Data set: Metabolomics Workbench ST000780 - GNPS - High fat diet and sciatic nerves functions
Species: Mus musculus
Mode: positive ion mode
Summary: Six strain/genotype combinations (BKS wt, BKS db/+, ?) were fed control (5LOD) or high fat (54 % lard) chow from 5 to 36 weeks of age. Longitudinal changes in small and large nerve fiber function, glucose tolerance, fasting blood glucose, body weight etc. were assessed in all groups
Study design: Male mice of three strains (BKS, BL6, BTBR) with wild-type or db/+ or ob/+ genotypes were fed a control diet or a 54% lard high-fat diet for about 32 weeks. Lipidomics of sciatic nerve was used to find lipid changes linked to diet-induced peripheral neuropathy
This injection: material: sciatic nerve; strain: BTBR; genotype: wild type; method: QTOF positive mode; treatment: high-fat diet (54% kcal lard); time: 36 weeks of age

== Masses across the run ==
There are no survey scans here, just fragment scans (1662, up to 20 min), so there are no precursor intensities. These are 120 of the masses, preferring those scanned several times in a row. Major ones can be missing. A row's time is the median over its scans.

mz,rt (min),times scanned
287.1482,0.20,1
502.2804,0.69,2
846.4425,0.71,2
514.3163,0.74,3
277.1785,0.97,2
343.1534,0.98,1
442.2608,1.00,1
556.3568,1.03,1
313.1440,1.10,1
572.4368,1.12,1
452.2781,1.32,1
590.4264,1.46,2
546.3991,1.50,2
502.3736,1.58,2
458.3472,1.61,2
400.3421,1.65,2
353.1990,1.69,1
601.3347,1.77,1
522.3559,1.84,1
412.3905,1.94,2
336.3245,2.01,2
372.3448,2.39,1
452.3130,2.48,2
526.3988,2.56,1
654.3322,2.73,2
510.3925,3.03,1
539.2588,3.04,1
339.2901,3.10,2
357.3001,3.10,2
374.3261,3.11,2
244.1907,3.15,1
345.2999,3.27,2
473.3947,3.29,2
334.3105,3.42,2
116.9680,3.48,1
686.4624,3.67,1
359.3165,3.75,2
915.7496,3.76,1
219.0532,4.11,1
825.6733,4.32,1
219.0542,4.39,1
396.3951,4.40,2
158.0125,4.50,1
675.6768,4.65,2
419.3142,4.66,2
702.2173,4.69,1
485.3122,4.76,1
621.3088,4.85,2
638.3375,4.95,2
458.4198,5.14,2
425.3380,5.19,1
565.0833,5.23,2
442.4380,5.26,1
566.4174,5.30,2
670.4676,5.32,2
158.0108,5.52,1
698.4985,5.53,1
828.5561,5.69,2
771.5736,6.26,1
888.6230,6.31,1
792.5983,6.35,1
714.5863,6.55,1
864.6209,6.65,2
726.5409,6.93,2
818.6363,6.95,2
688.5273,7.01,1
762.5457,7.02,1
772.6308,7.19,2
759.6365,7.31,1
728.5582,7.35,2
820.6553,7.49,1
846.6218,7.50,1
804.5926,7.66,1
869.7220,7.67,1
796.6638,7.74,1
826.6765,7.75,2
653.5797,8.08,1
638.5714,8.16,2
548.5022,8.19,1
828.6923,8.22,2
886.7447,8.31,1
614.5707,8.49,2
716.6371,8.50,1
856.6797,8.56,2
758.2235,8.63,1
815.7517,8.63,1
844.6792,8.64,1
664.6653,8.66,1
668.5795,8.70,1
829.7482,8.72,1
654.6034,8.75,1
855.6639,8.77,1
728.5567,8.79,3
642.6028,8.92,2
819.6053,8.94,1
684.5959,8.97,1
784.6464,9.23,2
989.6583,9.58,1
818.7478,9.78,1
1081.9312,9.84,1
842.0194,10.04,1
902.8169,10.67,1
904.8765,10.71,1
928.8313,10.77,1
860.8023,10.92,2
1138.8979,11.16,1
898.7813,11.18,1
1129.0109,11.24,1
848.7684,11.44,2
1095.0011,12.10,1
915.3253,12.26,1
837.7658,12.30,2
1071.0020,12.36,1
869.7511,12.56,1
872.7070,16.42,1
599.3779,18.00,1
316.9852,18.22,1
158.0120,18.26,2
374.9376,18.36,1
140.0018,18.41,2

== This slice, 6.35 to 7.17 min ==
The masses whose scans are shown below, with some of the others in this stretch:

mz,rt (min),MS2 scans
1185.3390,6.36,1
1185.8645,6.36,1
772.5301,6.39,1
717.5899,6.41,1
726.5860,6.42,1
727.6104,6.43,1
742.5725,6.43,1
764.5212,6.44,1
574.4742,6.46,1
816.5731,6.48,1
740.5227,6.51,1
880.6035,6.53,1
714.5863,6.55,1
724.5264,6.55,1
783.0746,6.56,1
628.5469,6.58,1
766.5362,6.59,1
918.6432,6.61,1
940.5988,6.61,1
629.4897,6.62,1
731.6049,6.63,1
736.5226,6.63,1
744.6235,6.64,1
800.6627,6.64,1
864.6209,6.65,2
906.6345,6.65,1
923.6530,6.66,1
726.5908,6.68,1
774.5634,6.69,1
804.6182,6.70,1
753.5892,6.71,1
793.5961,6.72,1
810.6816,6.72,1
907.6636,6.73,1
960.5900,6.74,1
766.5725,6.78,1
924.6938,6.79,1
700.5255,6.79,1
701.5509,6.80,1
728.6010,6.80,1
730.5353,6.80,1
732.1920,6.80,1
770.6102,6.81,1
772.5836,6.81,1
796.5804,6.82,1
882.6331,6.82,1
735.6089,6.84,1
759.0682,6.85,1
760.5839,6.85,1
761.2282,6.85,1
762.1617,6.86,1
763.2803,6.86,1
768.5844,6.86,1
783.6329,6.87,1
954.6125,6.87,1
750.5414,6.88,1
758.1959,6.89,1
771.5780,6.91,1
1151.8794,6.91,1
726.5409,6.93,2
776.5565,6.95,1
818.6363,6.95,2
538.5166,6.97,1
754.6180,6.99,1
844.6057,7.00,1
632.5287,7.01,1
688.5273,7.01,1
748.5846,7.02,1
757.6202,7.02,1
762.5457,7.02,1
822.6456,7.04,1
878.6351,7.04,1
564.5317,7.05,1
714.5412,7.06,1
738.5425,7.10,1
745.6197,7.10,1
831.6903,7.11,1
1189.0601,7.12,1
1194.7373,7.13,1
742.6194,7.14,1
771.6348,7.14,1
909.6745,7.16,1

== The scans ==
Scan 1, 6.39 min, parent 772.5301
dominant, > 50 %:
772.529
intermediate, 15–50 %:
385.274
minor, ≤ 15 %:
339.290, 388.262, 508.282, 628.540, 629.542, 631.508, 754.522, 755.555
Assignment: Likely the lipid PE O-40:9 (C45H74NO7P, [M+H]+). Estimated probability 0.70.
Annotated peaks: 772.529 = C45H75NO7P+ precursor; 754.522 = C45H73NO6P+ loss of H2O; 508.282 = C27H43NO6P+; 339.290 = C21H39O3+

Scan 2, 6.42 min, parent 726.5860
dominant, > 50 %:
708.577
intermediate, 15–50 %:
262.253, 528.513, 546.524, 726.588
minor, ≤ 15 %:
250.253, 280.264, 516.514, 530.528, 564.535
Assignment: Likely the lipid HexCer 36:2;O2 (C42H79NO8, [M+H]+). Estimated probability 0.72.
Annotated peaks: 726.588 = C42H80NO8+ precursor; 708.577 = C42H78NO7+ loss of H2O; 564.535 = C36H70NO3+; 546.524 = C36H68NO2+; 528.513 = C36H66NO+; 280.264 = C18H34NO+; 262.253 = C18H32N+

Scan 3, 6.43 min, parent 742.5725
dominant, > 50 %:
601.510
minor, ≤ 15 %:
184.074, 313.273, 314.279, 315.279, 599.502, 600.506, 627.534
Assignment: Tentatively the lipid PC O-32:0 (C40H82NO7P, [M+Na]+). Another ion of the same compound would help confirm this. Estimated probability 0.68.
Annotated peaks: 600.506 = C33H72NNaO4P+; 313.273 = C19H37O3+

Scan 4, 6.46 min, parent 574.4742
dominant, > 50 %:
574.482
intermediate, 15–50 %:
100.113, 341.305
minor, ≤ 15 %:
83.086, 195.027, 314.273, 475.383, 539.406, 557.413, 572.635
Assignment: Fragments with one fitting formula: 100.113 C6H14N+, 83.086 C6H11+.

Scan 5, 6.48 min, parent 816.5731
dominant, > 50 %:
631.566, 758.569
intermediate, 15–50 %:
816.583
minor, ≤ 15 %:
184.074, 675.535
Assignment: Likely the lipid PS 38:2 (C44H82NO10P, [M+H]+). Estimated probability 0.82.
Annotated peaks: 816.583 = C44H83NO10P+ precursor; 758.569 = C42H81NO8P+ loss of C2H2O2; 675.535 = C38H76O7P+; 631.566 = C41H75O4+; 184.074 = C5H15NO4P+

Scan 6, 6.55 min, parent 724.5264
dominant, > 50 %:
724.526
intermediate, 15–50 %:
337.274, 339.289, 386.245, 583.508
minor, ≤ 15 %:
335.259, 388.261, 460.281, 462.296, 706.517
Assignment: Tentatively the lipid PE O-36:5 (C41H74NO7P, [M+H]+). Estimated probability 0.64.
Annotated peaks: 724.526 = C41H75NO7P+ precursor; 706.517 = C41H73NO6P+ loss of H2O; 583.508 = C39H67O3+; 462.296 = C23H45NO6P+; 460.281 = C23H43NO6P+; 386.245 = C20H37NO4P+; 339.289 = C21H39O3+; 337.274 = C21H37O3+; 335.259 = C21H35O3+

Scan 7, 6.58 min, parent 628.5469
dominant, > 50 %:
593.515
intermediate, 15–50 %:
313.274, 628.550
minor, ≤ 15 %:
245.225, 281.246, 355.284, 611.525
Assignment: Best ion formula, uncertain: C37H74NO6+.
Annotated peaks: 628.550 = C37H74NO6+ precursor; 611.525 = C37H71O6+ loss of NH3; 593.515 = C37H69O5+ loss of H2O + NH3; 355.284 = C21H39O4+; 313.274 = C19H37O3+

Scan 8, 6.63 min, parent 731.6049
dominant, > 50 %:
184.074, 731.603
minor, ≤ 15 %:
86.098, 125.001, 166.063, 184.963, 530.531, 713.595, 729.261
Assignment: Fragments are those of a sphingomyelin. Mass fits SM 36:1;O2, C41H83N2O6P, as [M+H]+. Only the total of carbons and double bonds is known.
Annotated peaks: 731.603 = C41H84N2O6P+ precursor; 713.595 = C41H82N2O5P+ loss of H2O; 184.074 = C5H15NO4P+; 125.001 = C2H6O4P+

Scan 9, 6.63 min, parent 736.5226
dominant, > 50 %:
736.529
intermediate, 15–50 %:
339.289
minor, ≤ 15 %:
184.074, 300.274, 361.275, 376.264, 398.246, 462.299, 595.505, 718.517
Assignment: Best ion formula, uncertain: C42H75NO7P+. Estimated probability 0.78. Likely class: Glycerophospholipids.
Annotated peaks: 736.529 = C42H75NO7P+ precursor; 718.517 = C42H73NO6P+ loss of H2O; 462.299 = C23H45NO6P+; 376.264 = C26H34NO+; 361.275 = C23H37O3+; 339.289 = C21H39O3+; 184.074 = C5H15NO4P+

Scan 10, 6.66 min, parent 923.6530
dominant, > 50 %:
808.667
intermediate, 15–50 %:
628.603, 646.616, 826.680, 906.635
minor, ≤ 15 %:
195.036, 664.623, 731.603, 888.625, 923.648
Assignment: Best ion formula, uncertain: C48H95N2O12S+. Another ion of the same compound would help confirm this. Estimated probability 0.69.
Annotated peaks: 906.635 = C48H92NO12S+ loss of NH3; 826.680 = C48H92NO9+ loss of H3NO3S; 808.667 = C45H94NO8S+; 646.616 = C42H80NO3+

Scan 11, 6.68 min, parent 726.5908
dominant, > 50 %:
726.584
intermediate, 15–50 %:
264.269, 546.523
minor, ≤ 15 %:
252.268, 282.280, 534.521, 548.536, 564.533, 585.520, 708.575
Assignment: The fragments point to hexosylceramide: HexCer 18:1;O2/18:1, C42H79NO8, [M+H]+. Double-bond positions are not determined.
Annotated peaks: 726.584 = C42H80NO8+ precursor; 564.533 = C36H70NO3+; 546.523 = C36H68NO2+; 282.280 = C18H36NO+; 264.269 = C18H34N+; 252.268 = C17H34N+

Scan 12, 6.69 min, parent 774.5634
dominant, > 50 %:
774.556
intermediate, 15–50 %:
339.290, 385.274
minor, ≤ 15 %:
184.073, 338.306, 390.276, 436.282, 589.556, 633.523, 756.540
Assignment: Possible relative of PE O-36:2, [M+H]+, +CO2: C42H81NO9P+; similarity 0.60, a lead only.

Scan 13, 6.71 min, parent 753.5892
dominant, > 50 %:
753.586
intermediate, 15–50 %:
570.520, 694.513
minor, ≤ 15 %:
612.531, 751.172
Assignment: Comes out with scan 8, and the two masses fit one molecule, C41H83N2O6P, as [M+H]+ there and [M+Na]+ here. Lipid SM 36:1;O2 (C41H83N2O6P, [M+Na]+); chains and positions are not fixed. Estimated probability 0.95.
Annotated peaks: 753.586 = C41H83N2NaO6P+ precursor; 694.513 = C38H74NNaO6P+ loss of C3H9N

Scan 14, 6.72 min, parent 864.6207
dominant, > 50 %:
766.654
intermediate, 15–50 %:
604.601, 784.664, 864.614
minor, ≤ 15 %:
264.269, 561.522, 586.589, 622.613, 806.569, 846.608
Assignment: Likely formula C46H89NO11S ([M+H]+, ion C46H90NO11S+). Estimated probability 0.99. Likely class: Sphingolipids.
Annotated peaks: 864.614 = C46H90NO11S+ precursor; 784.664 = C46H90NO8+ loss of SO3; 766.654 = C46H88NO7+ loss of H2O4S; 604.601 = C40H78NO2+; 586.589 = C40H76NO+; 264.269 = C18H34N+

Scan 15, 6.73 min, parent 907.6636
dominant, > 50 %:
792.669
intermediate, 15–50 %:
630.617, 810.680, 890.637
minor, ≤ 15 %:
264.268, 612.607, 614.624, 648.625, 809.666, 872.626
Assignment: Likely formula C48H91NO11S ([M+NH4]+, ion C48H95N2O11S+). Estimated probability 0.98.
Annotated peaks: 890.637 = C48H92NO11S+ loss of NH3; 872.626 = C48H90NO10S+ loss of H2O + NH3; 810.680 = C48H92NO8+ loss of H3NO3S; 630.617 = C42H80NO2+; 612.607 = C42H78NO+; 264.268 = C18H34N+

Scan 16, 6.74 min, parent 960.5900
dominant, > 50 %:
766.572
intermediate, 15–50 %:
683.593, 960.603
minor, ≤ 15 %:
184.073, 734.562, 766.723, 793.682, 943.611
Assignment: Best ion formula, uncertain: C51H88NNaO12P+. Another ion of the same compound would help confirm this. Estimated probability 0.56.

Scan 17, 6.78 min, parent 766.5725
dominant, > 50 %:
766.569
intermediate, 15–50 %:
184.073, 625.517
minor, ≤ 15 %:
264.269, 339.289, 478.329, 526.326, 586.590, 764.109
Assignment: ether phosphatidylcholine; PC O-36:5; C44H80NO7P; [M+H]+.
Annotated peaks: 766.569 = C44H81NO7P+ precursor; 264.269 = C18H34N+; 184.073 = C5H15NO4P+

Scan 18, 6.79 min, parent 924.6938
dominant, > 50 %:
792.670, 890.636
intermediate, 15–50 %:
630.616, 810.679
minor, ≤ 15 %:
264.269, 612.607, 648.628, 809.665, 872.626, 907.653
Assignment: Best ion formula, uncertain: C48H98N3O11S+. Another ion of the same compound would help confirm this. Estimated probability 0.63.
Annotated peaks: 612.607 = C37H78N3O3+; 264.269 = C18H34N+

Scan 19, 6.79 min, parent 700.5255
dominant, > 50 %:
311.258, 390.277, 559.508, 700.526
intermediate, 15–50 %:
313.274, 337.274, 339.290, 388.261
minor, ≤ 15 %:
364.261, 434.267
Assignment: Likely formula C39H74NO7P ([M+H]+, ion C39H75NO7P+). Estimated probability 0.94.
Annotated peaks: 700.526 = C39H75NO7P+ precursor; 559.508 = C37H67O3+; 434.267 = C21H41NO6P+; 390.277 = C20H41NO4P+; 388.261 = C20H39NO4P+; 364.261 = C18H39NO4P+; 339.290 = C21H39O3+; 337.274 = C21H37O3+; 313.274 = C19H37O3+; 311.258 = C19H35O3+

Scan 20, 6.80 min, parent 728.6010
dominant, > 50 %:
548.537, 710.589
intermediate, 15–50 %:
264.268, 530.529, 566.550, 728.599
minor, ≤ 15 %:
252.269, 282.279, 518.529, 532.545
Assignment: The fragments point to hexosylceramide: HexCer 18:1;O2/18:0, C42H81NO8, [M+H]+. Double-bond positions are not determined.
Annotated peaks: 728.599 = C42H82NO8+ precursor; 710.589 = C42H80NO7+ loss of H2O; 566.550 = C36H72NO3+; 548.537 = C36H70NO2+; 532.545 = C36H70NO+; 530.529 = C36H68NO+; 518.529 = C35H68NO+; 282.279 = C18H36NO+; 264.268 = C18H34N+; 252.269 = C17H34N+

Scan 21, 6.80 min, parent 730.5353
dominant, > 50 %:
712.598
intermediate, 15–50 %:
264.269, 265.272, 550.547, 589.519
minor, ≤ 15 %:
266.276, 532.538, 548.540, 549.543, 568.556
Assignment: Ion formula C40H77NO8P+; adduct and structure open.

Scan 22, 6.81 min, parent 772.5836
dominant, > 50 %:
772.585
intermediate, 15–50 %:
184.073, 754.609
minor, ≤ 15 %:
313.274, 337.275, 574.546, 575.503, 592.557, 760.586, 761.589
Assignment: Best ion formula, uncertain: C43H83NO8P+. Estimated probability 0.59. Likely class: Glycerophospholipids.
Annotated peaks: 772.585 = C43H83NO8P+ precursor; 575.503 = C37H67O4+; 337.275 = C21H37O3+; 313.274 = C19H37O3+; 184.073 = C5H15NO4P+

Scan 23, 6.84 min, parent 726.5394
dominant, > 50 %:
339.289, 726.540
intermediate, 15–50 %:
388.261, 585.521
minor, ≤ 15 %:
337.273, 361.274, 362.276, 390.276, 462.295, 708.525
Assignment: Likely formula C41H76NO7P ([M+H]+, ion C41H77NO7P+). Estimated probability 0.98. Likely class: Glycerophospholipids.
Annotated peaks: 726.540 = C41H77NO7P+ precursor; 585.521 = C39H69O3+; 462.295 = C23H45NO6P+; 390.276 = C20H41NO4P+; 388.261 = C20H39NO4P+; 339.289 = C21H39O3+; 337.273 = C21H37O3+

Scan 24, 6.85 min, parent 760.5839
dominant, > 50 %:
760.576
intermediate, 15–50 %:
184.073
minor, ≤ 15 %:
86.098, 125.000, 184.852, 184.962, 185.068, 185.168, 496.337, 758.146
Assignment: PC 34:1, C42H82NO8P, [M+H]+; phosphatidylcholine by its class-specific fragments.
Annotated peaks: 496.337 = C24H51NO7P+; 184.073 = C5H15NO4P+; 125.000 = C2H6O4P+; 86.098 = C5H12N+

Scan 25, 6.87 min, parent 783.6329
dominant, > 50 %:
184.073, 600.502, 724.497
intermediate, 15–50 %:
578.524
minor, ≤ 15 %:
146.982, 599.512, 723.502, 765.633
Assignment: Likely formula C45H87N2O6P ([M+H]+, ion C45H88N2O6P+). Estimated probability 0.98.
Annotated peaks: 578.524 = C33H73NO4P+; 184.073 = C5H15NO4P+

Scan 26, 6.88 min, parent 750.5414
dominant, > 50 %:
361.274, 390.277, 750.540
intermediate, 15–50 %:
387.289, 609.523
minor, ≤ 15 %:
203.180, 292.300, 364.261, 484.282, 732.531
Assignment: Likely formula C43H76NO7P ([M+H]+, ion C43H77NO7P+). Estimated probability 0.99. Likely class: Glycerophospholipids.
Annotated peaks: 750.540 = C43H77NO7P+ precursor; 732.531 = C43H75NO6P+ loss of H2O; 484.282 = C25H43NO6P+; 387.289 = C25H39O3+; 364.261 = C18H39NO4P+; 361.274 = C23H37O3+; 292.300 = C20H38N+; 203.180 = C15H23+

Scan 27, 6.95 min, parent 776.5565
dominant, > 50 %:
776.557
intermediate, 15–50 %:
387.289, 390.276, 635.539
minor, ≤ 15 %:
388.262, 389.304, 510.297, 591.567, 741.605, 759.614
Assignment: Likely formula C45H78NO7P ([M+H]+, ion C45H79NO7P+). Estimated probability 0.98. Likely class: Glycerophospholipids.
Annotated peaks: 776.557 = C45H79NO7P+ precursor; 510.297 = C27H45NO6P+; 390.276 = C20H41NO4P+; 389.304 = C25H41O3+; 387.289 = C25H39O3+

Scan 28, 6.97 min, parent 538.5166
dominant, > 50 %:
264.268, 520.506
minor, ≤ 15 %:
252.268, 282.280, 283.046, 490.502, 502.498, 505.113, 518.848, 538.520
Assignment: ceramide; Cer 18:1;O2/16:0; C34H67NO3; [M+H]+.
Annotated peaks: 538.520 = C34H68NO3+ precursor; 520.506 = C34H66NO2+ loss of H2O; 502.498 = C34H64NO+ loss of 2 H2O; 282.280 = C18H36NO+; 264.268 = C18H34N+; 252.268 = C17H34N+

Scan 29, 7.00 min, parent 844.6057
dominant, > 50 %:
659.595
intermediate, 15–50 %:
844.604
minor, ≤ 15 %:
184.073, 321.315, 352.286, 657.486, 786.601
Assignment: phosphatidylserine; PS 40:2; C46H86NO10P; [M+H]+.
Annotated peaks: 844.604 = C46H87NO10P+ precursor; 786.601 = C44H85NO8P+ loss of C2H2O2; 659.595 = C43H79O4+

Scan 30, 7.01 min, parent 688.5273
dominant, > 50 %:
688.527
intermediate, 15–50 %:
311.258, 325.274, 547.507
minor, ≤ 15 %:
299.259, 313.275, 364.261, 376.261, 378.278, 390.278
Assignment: Likely formula C38H74NO7P ([M+H]+, ion C38H75NO7P+). Estimated probability 1.00.
Annotated peaks: 688.527 = C38H75NO7P+ precursor; 547.507 = C36H67O3+; 390.278 = C20H41NO4P+; 325.274 = C20H37O3+; 313.275 = C19H37O3+; 311.258 = C19H35O3+; 299.259 = C18H35O3+

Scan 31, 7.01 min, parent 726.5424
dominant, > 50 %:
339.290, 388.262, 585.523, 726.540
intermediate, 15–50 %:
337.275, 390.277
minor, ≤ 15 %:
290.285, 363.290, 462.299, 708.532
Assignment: Likely formula C41H76NO7P ([M+H]+, ion C41H77NO7P+). Estimated probability 0.99. Likely class: Glycerophospholipids.
Annotated peaks: 726.540 = C41H77NO7P+ precursor; 708.532 = C41H75NO6P+ loss of H2O; 585.523 = C39H69O3+; 462.299 = C23H45NO6P+; 363.290 = C23H39O3+; 339.290 = C21H39O3+; 337.275 = C21H37O3+

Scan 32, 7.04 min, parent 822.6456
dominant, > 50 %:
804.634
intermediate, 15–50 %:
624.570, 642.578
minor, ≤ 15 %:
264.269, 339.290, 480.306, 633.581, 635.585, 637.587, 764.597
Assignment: Lipid HexCer 42:4;O3 (C48H87NO9, [M+H]+); chains and positions are not fixed. Estimated probability 0.96.
Annotated peaks: 804.634 = C48H86NO8+ loss of H2O; 633.581 = C41H77O4+; 624.570 = C42H74NO2+; 339.290 = C21H39O3+; 264.269 = C18H34N+

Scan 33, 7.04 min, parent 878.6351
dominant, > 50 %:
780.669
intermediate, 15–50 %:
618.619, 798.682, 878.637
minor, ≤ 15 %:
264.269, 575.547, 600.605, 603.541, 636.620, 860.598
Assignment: Likely formula C47H91NO11S ([M+H]+, ion C47H92NO11S+). Estimated probability 0.97. Likely class: Sphingolipids.
Annotated peaks: 878.637 = C47H92NO11S+ precursor; 798.682 = C47H92NO8+ loss of SO3; 780.669 = C47H90NO7+ loss of H2O4S; 618.619 = C41H80NO2+; 603.541 = C36H75O4S+; 600.605 = C41H78NO+; 264.269 = C18H34N+

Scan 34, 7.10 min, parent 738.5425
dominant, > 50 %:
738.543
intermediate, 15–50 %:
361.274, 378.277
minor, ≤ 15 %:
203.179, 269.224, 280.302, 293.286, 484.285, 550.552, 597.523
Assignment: Likely formula C42H76NO7P ([M+H]+, ion C42H77NO7P+). Estimated probability 0.99.
Annotated peaks: 738.543 = C42H77NO7P+ precursor; 597.523 = C40H69O3+; 484.285 = C25H43NO6P+; 361.274 = C23H37O3+; 293.286 = C20H37O+; 280.302 = C19H38N+

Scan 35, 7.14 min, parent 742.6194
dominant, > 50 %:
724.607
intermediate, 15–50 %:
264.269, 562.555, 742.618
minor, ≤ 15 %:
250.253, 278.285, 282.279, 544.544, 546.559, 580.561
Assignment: Lipid HexCer 37:1;O2 (C43H83NO8, [M+H]+); chains and positions are not fixed. Estimated probability 0.99.
Annotated peaks: 742.618 = C43H84NO8+ precursor; 724.607 = C43H82NO7+ loss of H2O; 562.555 = C37H72NO2+; 544.544 = C37H70NO+; 264.269 = C18H34N+

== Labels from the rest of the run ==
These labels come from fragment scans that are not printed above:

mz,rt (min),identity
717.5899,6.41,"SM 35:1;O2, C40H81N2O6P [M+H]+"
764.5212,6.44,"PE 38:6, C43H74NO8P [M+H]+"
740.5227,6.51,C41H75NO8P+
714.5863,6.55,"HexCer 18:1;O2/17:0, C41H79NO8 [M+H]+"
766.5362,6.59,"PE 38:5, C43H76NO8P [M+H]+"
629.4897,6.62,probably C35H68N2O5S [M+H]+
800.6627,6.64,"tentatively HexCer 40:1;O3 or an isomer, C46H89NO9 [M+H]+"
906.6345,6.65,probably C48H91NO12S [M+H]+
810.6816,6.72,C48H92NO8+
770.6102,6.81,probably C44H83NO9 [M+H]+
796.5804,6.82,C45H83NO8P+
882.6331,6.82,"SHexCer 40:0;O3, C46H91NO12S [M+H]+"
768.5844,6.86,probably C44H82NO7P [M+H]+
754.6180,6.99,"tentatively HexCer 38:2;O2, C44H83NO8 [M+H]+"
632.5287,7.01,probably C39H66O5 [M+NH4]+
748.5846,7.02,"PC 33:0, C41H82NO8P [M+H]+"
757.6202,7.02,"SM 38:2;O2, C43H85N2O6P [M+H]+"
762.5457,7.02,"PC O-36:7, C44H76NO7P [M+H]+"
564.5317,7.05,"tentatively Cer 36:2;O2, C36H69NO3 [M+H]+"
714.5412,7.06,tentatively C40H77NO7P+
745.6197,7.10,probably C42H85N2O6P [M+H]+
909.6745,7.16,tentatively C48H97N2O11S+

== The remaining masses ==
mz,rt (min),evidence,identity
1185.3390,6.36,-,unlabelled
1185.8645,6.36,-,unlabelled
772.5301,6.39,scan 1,"likely PE O-40:9, C45H74NO7P [M+H]+"
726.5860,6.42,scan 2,"likely HexCer 36:2;O2, C42H79NO8 [M+H]+"
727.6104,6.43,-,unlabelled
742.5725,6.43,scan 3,"tentatively PC O-32:0, C40H82NO7P [M+Na]+"
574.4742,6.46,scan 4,unlabelled
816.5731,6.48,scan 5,"likely PS 38:2, C44H82NO10P [M+H]+"
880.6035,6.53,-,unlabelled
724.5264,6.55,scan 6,"tentatively PE O-36:5, C41H74NO7P [M+H]+"
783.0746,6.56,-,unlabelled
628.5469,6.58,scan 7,tentatively C37H74NO6+
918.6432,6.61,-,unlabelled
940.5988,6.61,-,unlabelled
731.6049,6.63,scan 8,"SM 36:1;O2, C41H83N2O6P [M+H]+"
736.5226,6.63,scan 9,tentatively C42H75NO7P+
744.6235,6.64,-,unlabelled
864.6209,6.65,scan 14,probably C46H89NO11S [M+H]+
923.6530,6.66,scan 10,tentatively C48H95N2O12S+
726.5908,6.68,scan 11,"HexCer 18:1;O2/18:1, C42H79NO8 [M+H]+"
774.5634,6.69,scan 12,unlabelled
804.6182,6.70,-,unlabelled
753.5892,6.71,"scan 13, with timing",probably [M+Na]+ of the molecule that gives 731.6049 (SM 36:1;O2)
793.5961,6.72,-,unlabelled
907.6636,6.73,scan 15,probably C48H91NO11S [M+NH4]+
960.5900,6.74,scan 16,tentatively C51H88NNaO12P+
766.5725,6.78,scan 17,"PC O-36:5, C44H80NO7P [M+H]+"
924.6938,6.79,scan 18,tentatively C48H98N3O11S+
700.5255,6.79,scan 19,probably C39H74NO7P [M+H]+
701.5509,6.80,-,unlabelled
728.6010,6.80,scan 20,"HexCer 18:1;O2/18:0, C42H81NO8 [M+H]+"
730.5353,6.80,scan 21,probably C40H77NO8P+
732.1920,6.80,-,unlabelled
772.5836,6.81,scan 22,tentatively C43H83NO8P+
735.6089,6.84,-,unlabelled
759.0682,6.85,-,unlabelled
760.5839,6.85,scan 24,"PC 34:1, C42H82NO8P [M+H]+"
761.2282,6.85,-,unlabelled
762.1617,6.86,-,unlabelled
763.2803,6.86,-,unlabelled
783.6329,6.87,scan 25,probably C45H87N2O6P [M+H]+
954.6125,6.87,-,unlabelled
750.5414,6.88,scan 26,probably C43H76NO7P [M+H]+
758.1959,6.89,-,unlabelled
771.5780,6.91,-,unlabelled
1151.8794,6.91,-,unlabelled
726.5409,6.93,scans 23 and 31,probably C41H76NO7P [M+H]+
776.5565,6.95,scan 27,probably C45H78NO7P [M+H]+
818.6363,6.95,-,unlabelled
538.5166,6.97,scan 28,"Cer 18:1;O2/16:0, C34H67NO3 [M+H]+"
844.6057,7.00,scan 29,"PS 40:2, C46H86NO10P [M+H]+"
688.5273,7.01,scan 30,probably C38H74NO7P [M+H]+
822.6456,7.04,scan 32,"HexCer 42:4;O3, C48H87NO9 [M+H]+"
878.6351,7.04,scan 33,probably C47H91NO11S [M+H]+
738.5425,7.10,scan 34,probably C42H76NO7P [M+H]+
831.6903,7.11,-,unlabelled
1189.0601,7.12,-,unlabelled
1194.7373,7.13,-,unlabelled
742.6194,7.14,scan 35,"HexCer 37:1;O2, C43H83NO8 [M+H]+"
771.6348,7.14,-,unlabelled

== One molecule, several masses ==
- At 6.63 min, 2 masses probably come from one molecule, SM 36:1;O2 (C41H83N2O6P): 731.6049 [M+H]+ and 753.5892 [M+Na]+.